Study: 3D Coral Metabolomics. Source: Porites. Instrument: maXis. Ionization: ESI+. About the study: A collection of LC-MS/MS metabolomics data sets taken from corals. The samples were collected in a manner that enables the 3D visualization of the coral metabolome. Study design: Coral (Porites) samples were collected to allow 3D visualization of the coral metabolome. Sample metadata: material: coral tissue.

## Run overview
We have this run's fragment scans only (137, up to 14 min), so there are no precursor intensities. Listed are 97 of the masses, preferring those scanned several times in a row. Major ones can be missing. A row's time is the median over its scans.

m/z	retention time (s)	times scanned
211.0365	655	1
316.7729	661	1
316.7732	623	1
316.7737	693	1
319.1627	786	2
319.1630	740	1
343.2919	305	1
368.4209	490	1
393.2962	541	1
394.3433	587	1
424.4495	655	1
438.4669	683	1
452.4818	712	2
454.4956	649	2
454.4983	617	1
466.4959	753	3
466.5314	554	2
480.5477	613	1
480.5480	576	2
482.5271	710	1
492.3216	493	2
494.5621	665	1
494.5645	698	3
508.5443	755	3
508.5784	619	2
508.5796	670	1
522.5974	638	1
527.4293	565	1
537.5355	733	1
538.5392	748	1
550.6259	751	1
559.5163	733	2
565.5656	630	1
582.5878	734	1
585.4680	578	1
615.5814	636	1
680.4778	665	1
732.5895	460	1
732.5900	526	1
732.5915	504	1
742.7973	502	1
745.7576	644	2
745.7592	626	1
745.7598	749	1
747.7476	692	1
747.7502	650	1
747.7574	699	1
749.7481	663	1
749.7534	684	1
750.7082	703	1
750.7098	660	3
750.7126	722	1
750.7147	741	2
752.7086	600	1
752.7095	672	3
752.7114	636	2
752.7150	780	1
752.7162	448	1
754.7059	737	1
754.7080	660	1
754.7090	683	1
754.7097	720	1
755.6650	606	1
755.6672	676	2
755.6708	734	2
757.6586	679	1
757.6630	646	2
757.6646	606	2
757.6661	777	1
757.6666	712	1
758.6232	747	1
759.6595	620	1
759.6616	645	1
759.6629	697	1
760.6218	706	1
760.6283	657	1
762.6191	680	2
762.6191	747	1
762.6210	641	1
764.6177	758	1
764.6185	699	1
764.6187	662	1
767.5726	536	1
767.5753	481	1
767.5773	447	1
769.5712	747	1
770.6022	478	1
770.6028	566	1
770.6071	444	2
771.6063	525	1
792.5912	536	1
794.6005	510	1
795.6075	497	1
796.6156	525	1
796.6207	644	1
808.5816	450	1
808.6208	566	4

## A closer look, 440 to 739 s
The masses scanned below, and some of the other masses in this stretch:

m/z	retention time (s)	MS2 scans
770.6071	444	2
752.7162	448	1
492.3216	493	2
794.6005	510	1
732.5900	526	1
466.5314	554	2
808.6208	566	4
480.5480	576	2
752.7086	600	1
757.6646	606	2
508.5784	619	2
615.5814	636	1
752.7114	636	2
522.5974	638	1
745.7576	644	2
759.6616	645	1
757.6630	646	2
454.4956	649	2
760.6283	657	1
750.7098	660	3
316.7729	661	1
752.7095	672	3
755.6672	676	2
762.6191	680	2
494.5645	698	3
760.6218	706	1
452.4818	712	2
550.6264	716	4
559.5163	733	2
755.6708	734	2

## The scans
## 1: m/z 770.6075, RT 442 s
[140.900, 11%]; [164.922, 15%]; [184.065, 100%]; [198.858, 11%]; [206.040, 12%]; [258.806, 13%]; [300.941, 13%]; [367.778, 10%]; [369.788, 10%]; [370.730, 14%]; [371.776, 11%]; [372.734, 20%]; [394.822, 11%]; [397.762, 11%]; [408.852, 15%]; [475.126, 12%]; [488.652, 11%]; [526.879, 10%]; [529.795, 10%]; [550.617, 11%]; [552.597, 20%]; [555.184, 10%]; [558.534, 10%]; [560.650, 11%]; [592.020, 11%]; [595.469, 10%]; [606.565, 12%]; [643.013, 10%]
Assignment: Tentatively the lipid PC O-36:3 (C44H85NO7P, [M]+). Some main peaks are unassigned, so the spectrum may be mixed.

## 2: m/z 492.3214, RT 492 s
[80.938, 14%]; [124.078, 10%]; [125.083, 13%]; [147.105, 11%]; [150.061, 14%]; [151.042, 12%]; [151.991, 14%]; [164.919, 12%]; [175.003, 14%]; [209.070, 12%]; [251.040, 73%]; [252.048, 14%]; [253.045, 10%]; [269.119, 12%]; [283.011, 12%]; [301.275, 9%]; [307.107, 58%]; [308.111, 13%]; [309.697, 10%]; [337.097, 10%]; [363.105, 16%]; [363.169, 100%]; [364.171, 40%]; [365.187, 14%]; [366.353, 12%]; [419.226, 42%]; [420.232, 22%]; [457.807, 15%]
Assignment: Best ion formula, uncertain: C30H42N3O3+. Some main peaks are unassigned, so the spectrum may be mixed.

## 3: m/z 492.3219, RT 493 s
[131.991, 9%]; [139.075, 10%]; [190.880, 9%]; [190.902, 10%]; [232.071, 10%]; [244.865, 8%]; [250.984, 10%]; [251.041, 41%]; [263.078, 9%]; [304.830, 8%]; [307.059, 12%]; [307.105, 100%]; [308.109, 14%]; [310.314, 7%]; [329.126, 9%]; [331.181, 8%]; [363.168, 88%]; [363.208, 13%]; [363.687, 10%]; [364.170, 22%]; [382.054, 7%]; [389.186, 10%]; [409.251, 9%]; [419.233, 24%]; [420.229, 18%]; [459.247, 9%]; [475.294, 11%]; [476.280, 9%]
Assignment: Best ion formula, uncertain: C30H42N3O3+.

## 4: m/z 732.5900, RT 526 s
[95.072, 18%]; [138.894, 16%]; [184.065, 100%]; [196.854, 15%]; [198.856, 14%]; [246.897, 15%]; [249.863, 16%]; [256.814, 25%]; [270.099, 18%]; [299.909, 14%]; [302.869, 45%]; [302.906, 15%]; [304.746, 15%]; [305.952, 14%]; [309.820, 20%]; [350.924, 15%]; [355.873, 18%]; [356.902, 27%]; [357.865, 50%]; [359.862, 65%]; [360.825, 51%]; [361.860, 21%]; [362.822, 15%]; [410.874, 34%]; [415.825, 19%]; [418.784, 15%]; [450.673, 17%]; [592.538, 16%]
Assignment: Best ion formula, uncertain: C41H83NO7P+. Some main peaks are unassigned, so the spectrum may be mixed.

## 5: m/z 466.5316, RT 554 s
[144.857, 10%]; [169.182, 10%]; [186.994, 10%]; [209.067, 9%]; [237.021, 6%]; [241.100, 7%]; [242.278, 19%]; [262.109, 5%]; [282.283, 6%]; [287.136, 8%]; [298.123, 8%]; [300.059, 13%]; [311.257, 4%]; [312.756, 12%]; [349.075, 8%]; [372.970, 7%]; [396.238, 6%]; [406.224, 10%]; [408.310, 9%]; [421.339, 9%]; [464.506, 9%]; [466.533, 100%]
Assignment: Best ion formula, uncertain: C32H68N+. This scan alone may not settle the call.

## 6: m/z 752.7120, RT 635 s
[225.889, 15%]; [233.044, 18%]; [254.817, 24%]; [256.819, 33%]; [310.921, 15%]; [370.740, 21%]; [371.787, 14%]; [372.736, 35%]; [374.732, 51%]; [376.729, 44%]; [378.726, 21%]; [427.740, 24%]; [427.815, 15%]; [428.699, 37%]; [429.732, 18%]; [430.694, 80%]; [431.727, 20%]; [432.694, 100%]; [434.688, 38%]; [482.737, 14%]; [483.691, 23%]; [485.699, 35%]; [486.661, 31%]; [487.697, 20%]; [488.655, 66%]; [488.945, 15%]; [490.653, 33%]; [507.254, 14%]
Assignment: Best ion formula, uncertain: C47H94NO5+. Some main peaks are unassigned, so the spectrum may be mixed.

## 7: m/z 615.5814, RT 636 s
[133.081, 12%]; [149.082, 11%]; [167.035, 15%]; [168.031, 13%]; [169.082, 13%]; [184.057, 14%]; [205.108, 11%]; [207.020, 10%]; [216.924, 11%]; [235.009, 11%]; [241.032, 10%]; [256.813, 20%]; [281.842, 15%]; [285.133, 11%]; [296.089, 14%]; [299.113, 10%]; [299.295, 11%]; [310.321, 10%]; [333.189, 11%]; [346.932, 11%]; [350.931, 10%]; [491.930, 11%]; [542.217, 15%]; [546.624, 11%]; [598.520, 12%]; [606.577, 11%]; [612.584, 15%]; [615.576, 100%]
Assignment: Best ion formula, uncertain: C38H76N2NaO2+. This ion alone may not settle the call. Some main peaks are unassigned, so the spectrum may be mixed.

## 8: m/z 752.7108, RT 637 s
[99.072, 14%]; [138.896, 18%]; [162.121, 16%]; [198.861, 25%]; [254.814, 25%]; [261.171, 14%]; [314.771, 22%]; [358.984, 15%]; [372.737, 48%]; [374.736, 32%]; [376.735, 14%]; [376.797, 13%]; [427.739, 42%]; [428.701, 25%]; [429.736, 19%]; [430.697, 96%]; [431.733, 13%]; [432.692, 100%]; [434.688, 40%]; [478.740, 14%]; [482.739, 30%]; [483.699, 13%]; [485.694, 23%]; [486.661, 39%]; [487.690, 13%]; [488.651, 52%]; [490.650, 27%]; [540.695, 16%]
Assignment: Best ion formula, uncertain: C47H94NO5+. Some main peaks are unassigned, so the spectrum may be mixed.

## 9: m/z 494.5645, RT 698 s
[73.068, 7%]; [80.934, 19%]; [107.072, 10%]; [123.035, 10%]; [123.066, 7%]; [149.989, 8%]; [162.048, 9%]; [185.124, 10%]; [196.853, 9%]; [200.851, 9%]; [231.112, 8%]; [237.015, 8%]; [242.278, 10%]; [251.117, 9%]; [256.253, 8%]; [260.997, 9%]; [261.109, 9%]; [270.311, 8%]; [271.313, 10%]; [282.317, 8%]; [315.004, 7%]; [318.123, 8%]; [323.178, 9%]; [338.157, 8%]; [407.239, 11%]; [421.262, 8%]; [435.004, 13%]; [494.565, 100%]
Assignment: Best ion formula, uncertain: C34H72N+.

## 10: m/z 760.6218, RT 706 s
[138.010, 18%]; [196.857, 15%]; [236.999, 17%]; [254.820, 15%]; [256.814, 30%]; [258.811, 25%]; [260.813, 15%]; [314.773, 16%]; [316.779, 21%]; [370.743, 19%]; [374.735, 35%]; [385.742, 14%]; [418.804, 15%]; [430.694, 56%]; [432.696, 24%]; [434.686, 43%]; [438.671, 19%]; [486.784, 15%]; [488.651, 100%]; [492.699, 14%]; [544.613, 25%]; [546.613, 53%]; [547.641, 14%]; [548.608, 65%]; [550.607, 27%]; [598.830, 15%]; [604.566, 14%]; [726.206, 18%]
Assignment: Best ion formula, uncertain: C43H87NO7P+. Some main peaks are unassigned, so the spectrum may be mixed.

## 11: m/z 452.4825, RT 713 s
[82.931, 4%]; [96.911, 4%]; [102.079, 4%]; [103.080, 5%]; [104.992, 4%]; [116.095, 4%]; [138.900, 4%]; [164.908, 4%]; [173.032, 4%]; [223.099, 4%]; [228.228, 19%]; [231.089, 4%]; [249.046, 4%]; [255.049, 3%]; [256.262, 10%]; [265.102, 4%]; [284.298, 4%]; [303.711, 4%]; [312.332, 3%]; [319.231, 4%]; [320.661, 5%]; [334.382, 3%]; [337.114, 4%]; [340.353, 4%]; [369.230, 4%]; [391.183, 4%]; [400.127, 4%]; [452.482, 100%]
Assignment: Best ion formula, uncertain: C30H62NO+. This scan alone may not settle the call.

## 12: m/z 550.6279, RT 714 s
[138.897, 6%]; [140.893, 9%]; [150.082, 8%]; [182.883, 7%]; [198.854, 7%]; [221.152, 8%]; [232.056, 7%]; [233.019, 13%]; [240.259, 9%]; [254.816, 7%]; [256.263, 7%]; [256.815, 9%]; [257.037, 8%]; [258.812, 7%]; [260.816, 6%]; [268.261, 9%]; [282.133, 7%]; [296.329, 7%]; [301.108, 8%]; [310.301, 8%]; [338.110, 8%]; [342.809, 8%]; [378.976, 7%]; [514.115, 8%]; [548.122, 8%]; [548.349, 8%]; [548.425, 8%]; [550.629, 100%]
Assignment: Best ion formula, uncertain: C38H80N+.

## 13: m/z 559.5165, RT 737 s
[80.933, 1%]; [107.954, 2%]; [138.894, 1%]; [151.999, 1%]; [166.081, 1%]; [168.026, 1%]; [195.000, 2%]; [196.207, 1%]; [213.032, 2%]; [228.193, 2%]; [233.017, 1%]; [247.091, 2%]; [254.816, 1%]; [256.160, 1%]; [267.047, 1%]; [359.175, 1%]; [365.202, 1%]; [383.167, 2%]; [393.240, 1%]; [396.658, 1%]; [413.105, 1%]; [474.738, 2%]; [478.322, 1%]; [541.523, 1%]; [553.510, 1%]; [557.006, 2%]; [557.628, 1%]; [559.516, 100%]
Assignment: The ion is C34H68N2NaO2+. This ion alone may not settle the call.

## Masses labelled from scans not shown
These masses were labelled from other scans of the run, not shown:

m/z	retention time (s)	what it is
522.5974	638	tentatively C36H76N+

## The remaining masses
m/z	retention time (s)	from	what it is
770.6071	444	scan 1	tentatively PC O-36:3, C44H85NO7P [M]+ (the spectrum may be mixed)
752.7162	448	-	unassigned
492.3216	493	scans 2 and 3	tentatively C30H42N3O3+ (the spectrum may be mixed)
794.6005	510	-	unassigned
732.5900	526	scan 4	tentatively C41H83NO7P+ (the spectrum may be mixed)
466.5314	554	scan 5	tentatively C32H68N+
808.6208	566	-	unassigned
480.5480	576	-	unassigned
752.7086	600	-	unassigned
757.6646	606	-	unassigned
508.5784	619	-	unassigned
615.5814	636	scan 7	tentatively C38H76N2NaO2+ (the spectrum may be mixed)
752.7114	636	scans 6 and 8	tentatively C47H94NO5+ (the spectrum may be mixed)
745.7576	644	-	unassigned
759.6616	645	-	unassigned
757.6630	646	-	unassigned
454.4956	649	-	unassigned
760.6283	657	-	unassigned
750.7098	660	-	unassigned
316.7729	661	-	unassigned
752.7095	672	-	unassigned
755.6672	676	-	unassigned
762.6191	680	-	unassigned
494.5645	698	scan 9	tentatively C34H72N+
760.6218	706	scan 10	tentatively C43H87NO7P+ (the spectrum may be mixed)
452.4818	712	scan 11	tentatively C30H62NO+
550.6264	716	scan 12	tentatively C38H80N+
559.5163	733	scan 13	probably C34H68N2NaO2+
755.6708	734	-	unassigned